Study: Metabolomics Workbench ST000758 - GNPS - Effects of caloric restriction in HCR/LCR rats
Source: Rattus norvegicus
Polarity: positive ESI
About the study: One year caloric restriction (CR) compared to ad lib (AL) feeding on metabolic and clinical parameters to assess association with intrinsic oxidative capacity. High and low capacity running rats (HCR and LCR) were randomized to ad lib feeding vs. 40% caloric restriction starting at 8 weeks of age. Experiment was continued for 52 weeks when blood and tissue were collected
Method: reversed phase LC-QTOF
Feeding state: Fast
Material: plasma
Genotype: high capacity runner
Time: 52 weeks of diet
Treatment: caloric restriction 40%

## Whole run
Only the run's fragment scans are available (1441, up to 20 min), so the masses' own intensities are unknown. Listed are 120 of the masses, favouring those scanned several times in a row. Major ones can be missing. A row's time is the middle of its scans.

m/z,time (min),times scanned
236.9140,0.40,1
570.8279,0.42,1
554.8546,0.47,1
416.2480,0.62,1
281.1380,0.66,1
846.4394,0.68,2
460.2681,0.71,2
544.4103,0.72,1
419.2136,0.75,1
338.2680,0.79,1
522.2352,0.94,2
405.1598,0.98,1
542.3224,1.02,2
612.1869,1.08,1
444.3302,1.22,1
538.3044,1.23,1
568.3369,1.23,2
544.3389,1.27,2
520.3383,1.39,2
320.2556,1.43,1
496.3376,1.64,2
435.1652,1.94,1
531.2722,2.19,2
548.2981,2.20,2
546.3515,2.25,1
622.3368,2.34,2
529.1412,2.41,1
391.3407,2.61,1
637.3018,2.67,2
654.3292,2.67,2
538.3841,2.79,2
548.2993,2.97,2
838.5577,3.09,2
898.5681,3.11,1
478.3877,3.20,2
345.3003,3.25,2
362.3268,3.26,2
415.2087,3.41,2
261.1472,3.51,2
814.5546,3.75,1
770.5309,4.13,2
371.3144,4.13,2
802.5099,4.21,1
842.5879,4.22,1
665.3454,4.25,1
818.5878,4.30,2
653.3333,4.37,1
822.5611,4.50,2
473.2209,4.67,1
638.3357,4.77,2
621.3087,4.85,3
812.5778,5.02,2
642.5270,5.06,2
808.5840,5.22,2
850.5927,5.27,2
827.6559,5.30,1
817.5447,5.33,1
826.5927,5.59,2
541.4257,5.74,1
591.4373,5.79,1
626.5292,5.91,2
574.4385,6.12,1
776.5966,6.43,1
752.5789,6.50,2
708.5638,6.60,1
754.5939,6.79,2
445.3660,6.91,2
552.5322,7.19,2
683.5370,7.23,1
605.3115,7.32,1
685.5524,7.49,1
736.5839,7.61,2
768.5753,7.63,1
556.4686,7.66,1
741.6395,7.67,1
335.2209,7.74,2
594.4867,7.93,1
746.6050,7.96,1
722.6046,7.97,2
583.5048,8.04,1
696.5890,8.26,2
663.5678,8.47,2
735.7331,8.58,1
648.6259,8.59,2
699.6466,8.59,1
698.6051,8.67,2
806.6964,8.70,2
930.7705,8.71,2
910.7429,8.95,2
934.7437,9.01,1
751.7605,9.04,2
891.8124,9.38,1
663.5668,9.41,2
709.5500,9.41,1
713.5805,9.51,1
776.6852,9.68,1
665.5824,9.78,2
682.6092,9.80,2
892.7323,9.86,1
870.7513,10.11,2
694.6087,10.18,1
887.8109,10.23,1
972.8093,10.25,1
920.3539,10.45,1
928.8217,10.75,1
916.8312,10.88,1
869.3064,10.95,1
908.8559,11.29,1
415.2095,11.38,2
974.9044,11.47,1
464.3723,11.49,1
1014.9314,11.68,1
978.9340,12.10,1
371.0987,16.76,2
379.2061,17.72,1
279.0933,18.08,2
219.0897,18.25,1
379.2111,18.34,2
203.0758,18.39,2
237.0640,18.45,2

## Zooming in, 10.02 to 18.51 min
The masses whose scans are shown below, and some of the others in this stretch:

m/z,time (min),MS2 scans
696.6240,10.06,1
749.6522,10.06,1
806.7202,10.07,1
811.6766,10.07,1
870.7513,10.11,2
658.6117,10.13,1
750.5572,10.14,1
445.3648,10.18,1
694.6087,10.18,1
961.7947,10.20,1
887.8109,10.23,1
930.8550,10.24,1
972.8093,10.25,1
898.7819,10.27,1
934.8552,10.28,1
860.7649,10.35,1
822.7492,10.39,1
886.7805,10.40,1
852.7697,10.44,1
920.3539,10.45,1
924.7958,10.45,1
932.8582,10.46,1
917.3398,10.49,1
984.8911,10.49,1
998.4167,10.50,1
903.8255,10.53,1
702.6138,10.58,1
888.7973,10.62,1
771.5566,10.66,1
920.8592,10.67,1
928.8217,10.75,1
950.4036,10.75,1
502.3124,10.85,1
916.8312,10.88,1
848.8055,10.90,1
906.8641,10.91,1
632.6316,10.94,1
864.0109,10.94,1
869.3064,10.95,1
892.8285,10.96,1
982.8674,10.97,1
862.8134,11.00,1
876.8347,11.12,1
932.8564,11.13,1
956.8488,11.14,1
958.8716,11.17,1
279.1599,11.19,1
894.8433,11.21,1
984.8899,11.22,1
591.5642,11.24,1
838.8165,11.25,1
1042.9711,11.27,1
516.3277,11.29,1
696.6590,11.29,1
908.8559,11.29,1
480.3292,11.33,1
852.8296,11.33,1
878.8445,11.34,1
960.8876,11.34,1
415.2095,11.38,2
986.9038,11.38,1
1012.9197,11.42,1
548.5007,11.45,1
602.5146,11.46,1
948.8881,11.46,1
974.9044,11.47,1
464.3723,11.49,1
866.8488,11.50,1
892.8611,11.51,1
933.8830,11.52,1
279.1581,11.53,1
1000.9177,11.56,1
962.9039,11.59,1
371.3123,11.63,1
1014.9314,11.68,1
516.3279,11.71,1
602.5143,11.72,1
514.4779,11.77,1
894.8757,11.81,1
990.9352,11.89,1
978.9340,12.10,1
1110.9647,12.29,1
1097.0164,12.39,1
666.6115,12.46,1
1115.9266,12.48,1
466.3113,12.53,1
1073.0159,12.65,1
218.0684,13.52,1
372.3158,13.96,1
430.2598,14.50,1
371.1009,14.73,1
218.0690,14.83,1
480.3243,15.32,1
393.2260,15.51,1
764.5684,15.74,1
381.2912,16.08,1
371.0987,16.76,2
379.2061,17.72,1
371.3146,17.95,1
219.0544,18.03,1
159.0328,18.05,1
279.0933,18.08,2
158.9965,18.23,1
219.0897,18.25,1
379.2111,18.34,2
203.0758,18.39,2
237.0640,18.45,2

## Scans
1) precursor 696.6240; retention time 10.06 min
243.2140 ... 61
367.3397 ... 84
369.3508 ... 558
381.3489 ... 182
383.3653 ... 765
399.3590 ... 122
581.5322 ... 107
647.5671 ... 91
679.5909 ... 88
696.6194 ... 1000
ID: Candidate ion formulas, none certain: C46H82NO3+, score 0.59. Top candidate: [M+NH4]+ of C46H78O3. Assuming C46H82NO3+: fragment formulas: 581.5322 C40H69O2+, 383.3653 C28H47+, 381.3489 C28H45+, 369.3508 C27H45+, 367.3397 C27H43+.

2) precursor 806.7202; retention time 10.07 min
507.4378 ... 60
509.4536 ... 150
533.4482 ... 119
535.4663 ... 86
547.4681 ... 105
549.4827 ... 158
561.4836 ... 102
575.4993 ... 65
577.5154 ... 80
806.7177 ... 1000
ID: Ion formula C50H96NO6+; adduct and structure open.
Annotated peaks:
  806.7177: C50H96NO6+ precursor
  577.5154: C37H69O4+
  575.4993: C37H67O4+
  547.4681: C35H63O4+
  509.4536: C32H61O4+
  507.4378: C32H59O4+

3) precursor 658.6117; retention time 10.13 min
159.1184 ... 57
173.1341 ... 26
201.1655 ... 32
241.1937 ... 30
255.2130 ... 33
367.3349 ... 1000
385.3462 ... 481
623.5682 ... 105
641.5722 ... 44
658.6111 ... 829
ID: Ion C43H80NO3+, likely [M+NH4]+ of C43H76O3; structure open.

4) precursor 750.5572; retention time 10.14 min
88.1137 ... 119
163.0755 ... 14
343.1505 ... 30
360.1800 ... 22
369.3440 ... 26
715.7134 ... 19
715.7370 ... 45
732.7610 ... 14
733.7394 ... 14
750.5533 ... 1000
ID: By mass alone: 88.1137 C5H14N+.

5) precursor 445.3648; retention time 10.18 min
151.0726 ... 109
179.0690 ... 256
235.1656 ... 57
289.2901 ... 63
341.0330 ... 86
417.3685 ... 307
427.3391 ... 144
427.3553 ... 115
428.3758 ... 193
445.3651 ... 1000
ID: Ion formula probably C29H49O3+. The call may need more than this one scan.

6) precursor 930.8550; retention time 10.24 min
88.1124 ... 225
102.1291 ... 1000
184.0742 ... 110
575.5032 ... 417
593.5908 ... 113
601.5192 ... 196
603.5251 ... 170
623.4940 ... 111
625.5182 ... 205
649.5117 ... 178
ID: By mass alone: 102.1291 C6H16N+, 88.1124 C5H14N+.

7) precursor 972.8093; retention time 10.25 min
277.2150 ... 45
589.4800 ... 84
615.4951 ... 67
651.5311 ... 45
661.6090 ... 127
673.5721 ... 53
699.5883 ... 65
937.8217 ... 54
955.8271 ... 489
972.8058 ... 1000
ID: Unknown.

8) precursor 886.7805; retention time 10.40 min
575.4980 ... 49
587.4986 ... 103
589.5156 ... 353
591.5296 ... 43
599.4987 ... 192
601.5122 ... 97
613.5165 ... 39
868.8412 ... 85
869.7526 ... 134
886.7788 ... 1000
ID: Ion formula C56H104NO6+; adduct and structure open.

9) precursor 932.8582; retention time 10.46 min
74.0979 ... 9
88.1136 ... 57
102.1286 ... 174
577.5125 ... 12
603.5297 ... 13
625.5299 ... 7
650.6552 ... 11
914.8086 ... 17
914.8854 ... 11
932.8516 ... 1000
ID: By mass alone: 102.1286 C6H16N+, 88.1136 C5H14N+, 74.0979 C4H12N+.

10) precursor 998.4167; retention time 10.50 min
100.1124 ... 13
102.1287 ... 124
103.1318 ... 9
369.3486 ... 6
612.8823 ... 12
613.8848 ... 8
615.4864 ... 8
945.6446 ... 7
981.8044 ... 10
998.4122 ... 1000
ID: By mass alone: 102.1287 C6H16N+, 100.1124 C6H14N+.

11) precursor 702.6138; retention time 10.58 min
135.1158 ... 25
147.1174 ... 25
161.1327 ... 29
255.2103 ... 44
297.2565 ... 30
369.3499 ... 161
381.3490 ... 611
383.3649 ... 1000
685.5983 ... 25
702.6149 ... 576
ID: Tentatively SE 28:1/20:5, CCC=CCC=CCC=CCC=CCC=CCCCC(=O)OC1CCC2(C)C(=CCC3C2CCC2(C)C(C(C)CCC(C)C(C)C)CCC32)C1 or a related isomer (C48H76O2, [M+NH4]+). Likely class: Steroids and steroid derivatives.
Annotated peaks:
  702.6149: C48H80NO2+ precursor
  383.3649: C28H47+
  381.3490: C28H45+
  369.3499: C27H45+
  255.2103: C19H27+

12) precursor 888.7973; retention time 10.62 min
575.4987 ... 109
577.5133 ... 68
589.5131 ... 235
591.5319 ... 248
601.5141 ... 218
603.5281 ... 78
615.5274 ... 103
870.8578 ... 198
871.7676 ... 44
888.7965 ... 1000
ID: Ion formula C56H106NO6+; adduct and structure open.

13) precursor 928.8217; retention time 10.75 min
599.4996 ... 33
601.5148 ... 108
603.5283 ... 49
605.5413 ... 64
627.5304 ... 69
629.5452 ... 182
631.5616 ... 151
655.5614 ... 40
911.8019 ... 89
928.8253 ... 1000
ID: Ion formula C59H110NO6+; adduct and structure open. Likely class: Glycerolipids.
Annotated peaks:
  928.8253: C59H110NO6+ precursor
  911.8019: C59H107O6+ (NH3 lost)
  655.5614: C43H75O4+
  631.5616: C41H75O4+
  627.5304: C41H71O4+
  601.5148: C39H69O4+
  599.4996: C39H67O4+

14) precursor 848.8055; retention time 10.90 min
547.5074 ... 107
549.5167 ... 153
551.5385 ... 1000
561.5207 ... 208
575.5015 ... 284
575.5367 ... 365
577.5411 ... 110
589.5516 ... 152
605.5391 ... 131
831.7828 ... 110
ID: Ion C54H106NO5+, likely [M+NH4]+ of C54H102O5; structure open. Likely class: Glycerolipids.
Annotated peaks:
  831.7828: C54H103O5+ (NH3 lost)
  589.5516: C39H73O3+
  575.5367: C38H71O3+
  561.5207: C37H69O3+
  551.5385: C36H71O3+
  547.5074: C36H67O3+

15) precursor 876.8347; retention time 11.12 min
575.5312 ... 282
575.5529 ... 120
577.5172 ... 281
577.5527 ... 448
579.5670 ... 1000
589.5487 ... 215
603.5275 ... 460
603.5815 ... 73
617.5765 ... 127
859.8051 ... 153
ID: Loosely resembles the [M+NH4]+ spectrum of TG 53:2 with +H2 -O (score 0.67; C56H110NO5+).

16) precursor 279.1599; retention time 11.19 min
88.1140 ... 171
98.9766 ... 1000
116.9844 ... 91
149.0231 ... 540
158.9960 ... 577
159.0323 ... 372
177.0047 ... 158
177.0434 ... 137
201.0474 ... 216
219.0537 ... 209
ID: Reads as calcium adduct ion (CaC10H27N2O4+).

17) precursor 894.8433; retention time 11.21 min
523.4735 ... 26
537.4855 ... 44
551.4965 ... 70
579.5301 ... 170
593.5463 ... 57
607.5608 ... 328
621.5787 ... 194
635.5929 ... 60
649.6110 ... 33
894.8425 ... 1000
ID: Ion formula C56H112NO6+; adduct and structure open.

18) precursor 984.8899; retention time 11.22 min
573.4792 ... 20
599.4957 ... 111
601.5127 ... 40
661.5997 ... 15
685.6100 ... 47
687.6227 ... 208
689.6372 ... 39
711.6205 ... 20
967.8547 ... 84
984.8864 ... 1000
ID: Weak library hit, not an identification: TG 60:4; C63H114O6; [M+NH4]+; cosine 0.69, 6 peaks. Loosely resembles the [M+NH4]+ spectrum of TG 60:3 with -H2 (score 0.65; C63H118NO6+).

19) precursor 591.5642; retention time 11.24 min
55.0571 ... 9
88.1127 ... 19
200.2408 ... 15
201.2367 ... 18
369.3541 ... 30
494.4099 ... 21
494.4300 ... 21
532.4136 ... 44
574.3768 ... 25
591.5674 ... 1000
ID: By mass alone: 88.1127 C5H14N+.

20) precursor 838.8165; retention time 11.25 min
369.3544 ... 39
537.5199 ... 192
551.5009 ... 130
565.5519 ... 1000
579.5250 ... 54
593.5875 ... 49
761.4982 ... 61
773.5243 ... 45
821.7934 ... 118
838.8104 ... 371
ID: Neutral losses: NH3 to 821.7934. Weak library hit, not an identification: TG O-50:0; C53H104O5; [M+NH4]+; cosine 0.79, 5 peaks.

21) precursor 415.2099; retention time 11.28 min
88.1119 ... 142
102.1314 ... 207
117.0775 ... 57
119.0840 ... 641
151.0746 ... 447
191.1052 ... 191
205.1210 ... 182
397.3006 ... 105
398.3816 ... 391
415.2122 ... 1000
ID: By mass alone: 88.1119 C5H14N+.

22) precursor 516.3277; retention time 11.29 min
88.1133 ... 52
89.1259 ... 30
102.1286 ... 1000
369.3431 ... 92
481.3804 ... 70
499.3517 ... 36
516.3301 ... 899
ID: By mass alone: 102.1286 C6H16N+, 88.1133 C5H14N+.

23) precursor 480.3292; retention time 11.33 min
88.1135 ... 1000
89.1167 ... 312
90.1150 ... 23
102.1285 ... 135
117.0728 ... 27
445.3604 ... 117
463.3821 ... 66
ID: By mass alone: 102.1285 C6H16N+, 88.1135 C5H14N+.

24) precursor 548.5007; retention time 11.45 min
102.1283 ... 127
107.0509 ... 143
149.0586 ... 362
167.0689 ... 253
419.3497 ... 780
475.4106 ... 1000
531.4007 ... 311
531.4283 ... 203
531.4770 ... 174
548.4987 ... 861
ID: Neutral losses: NH3 to 531.4770. By mass alone: 102.1283 C6H16N+.

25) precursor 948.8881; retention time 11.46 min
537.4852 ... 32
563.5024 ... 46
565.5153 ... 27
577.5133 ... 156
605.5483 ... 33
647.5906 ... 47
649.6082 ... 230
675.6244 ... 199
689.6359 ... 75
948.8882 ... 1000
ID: Ion formula C60H118NO6+; adduct and structure open. Likely class: Glycerolipids.
Annotated peaks:
  948.8882: C60H118NO6+ precursor
  675.6244: C44H83O4+
  605.5483: C39H73O4+
  565.5153: C36H69O4+
  563.5024: C36H67O4+
  537.4852: C34H65O4+

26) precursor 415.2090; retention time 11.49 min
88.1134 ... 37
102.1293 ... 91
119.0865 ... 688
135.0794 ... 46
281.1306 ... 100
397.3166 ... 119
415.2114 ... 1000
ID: By mass alone: 119.0865 C9H11+, 102.1293 C6H16N+, 88.1134 C5H14N+.

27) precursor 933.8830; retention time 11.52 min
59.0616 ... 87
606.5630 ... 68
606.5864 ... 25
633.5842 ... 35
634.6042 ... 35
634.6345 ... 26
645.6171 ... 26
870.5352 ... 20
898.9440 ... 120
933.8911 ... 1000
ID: Ion formula probably C59H117N2O5+. This ion alone may not settle the call.
Annotated peaks:
  933.8911: C59H117N2O5+ precursor
  633.5842: C41H77O4+
  606.5864: C39H76NO3+
  59.0616: C2H7N2+

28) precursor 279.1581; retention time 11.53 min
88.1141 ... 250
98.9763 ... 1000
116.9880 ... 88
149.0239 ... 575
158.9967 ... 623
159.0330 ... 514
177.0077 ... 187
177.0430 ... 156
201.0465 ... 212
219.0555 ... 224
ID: Reads as calcium adduct ion (CaC10H27N2O4+).

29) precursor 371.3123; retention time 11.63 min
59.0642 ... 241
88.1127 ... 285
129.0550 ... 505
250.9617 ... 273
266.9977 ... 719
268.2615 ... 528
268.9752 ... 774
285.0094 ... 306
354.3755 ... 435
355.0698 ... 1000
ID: By mass alone: 88.1127 C5H14N+.

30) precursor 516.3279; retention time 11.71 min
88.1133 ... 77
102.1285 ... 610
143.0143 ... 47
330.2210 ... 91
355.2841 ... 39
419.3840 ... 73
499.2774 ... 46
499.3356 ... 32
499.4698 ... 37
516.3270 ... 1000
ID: By mass alone: 102.1285 C6H16N+, 88.1133 C5H14N+.

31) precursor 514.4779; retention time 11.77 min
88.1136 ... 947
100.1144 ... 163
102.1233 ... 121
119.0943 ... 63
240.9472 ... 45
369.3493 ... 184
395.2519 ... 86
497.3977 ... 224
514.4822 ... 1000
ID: By mass alone: 88.1136 C5H14N+. Candidate ion formulas, none certain: C31H64NO4+, score 0.14.

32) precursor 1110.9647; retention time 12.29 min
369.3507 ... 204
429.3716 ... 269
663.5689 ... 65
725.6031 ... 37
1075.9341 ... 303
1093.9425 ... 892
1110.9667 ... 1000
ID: Neutral losses: NH3 to 1093.9425, H2O + NH3 to 1075.9341.

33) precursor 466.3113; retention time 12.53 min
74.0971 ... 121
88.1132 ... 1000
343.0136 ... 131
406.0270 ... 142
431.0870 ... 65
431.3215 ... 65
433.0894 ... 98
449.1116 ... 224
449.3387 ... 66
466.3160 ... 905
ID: By mass alone: 88.1132 C5H14N+, 74.0971 C4H12N+.

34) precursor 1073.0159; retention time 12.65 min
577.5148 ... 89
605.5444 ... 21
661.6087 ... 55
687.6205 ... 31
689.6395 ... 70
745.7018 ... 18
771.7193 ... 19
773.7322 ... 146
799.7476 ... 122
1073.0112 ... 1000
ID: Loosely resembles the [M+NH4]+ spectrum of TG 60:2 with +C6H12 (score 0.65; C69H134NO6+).

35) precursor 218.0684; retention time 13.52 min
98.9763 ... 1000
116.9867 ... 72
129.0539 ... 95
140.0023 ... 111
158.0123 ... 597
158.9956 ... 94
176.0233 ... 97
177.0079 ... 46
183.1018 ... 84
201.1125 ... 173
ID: Reads as calcium adduct ion (CaC5H17NO4Na+).

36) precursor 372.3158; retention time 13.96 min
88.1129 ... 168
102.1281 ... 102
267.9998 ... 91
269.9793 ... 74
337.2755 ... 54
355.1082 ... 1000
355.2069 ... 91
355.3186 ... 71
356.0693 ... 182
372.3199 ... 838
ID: By mass alone: 102.1281 C6H16N+, 88.1129 C5H14N+.

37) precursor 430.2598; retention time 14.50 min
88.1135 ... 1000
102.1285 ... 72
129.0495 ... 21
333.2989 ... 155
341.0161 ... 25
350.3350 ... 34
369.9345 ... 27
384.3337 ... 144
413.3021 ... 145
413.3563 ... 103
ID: By mass alone: 102.1285 C6H16N+, 88.1135 C5H14N+.

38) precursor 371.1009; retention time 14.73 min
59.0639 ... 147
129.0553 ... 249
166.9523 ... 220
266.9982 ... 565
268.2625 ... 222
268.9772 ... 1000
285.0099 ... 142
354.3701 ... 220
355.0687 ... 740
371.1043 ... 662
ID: Reads as siloxane background ion.

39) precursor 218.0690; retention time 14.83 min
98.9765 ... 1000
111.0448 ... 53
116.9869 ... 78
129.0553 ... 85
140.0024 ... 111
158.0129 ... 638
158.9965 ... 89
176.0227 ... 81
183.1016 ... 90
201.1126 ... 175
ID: Reads as calcium adduct ion (CaC7H16NO4+).

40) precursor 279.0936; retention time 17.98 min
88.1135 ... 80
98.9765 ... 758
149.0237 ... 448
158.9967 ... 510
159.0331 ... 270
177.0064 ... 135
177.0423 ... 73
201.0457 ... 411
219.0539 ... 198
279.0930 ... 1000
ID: Ion formula C18H16OP+; adduct and structure open. Much of the strong signal is not assigned to this ion.

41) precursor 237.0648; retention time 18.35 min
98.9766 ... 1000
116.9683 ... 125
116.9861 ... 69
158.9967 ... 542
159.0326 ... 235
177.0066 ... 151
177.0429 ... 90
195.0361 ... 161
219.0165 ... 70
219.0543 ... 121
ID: Neutral losses: H2O to 219.0543. Candidate ion formulas, none certain: C6H13N4O4S+, score 0.46.

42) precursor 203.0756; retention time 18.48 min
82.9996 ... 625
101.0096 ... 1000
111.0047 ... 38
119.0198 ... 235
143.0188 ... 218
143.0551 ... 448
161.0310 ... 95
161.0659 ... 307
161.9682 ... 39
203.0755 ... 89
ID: Neutral losses: C2H2O to 161.0659, C2H4O2 to 143.0551.

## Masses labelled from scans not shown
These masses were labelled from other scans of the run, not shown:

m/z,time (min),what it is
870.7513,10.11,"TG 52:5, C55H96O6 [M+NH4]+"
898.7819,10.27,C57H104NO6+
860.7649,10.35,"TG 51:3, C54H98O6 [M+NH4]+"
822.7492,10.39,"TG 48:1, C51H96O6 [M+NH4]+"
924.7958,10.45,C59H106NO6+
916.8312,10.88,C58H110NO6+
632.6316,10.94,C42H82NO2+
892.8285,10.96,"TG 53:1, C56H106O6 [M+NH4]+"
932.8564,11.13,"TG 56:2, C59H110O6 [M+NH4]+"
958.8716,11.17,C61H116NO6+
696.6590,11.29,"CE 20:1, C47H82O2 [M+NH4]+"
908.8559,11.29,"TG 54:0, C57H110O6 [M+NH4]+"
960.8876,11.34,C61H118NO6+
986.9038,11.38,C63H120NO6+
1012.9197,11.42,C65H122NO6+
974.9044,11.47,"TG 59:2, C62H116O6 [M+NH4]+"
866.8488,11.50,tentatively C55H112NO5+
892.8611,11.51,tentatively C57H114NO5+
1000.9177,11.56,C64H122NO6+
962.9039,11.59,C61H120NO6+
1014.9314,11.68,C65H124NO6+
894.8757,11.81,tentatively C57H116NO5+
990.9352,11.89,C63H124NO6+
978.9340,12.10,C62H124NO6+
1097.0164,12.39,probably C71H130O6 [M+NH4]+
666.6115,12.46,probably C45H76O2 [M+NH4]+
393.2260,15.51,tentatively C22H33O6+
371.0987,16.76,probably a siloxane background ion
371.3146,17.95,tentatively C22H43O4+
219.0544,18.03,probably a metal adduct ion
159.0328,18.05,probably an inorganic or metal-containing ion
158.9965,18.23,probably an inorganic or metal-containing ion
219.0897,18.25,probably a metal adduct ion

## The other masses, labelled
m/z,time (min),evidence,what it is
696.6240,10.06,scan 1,unlabelled
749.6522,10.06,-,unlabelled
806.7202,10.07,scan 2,C50H96NO6+
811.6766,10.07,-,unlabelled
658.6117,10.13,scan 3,probably C43H76O3 [M+NH4]+
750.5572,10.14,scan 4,unlabelled
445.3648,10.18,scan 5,tentatively C29H49O3+
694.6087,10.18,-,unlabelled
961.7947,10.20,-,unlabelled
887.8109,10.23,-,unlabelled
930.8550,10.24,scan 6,unlabelled
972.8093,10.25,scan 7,unlabelled
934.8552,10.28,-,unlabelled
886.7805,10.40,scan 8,probably C56H104NO6+
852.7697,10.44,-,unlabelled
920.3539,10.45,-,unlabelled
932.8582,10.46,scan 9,unlabelled
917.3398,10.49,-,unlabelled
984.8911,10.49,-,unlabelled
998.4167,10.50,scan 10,unlabelled
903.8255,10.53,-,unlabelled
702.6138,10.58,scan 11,"tentatively SE 28:1/20:5 or an isomer, C48H76O2 [M+NH4]+"
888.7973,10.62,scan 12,probably C56H106NO6+
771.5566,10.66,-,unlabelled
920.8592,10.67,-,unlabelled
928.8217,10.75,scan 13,C59H110NO6+
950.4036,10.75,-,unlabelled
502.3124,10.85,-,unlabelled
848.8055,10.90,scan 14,probably C54H102O5 [M+NH4]+
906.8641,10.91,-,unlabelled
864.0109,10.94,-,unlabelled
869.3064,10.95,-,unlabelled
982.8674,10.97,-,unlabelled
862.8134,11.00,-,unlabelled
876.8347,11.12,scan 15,unlabelled
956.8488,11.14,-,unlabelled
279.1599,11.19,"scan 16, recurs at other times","probably a calcium adduct ion (perhaps background, or a peak's tail)"
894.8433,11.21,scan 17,probably C56H112NO6+
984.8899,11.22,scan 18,unlabelled
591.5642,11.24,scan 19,unlabelled
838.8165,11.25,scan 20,unlabelled
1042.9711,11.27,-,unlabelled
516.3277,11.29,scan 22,unlabelled
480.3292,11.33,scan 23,unlabelled
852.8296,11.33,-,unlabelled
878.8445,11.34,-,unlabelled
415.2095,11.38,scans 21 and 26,unlabelled
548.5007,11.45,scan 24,unlabelled
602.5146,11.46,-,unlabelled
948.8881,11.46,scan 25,C60H118NO6+
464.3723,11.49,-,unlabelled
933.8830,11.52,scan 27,tentatively C59H117N2O5+
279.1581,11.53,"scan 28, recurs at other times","probably a calcium adduct ion (perhaps background, or a peak's tail)"
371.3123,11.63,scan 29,unlabelled
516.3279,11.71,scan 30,unlabelled
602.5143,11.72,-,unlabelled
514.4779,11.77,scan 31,unlabelled
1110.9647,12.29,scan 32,unlabelled
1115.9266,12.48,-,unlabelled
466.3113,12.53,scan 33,unlabelled
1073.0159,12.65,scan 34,unlabelled
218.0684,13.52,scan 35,probably a calcium adduct ion
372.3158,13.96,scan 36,unlabelled
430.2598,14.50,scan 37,unlabelled
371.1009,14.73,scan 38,probably a siloxane background ion
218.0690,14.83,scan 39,probably a calcium adduct ion
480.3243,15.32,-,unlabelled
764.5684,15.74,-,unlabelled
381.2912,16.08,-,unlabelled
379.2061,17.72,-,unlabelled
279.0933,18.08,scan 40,probably C18H16OP+ (the spectrum may be mixed)
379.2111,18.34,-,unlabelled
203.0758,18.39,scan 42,unlabelled
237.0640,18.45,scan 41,unlabelled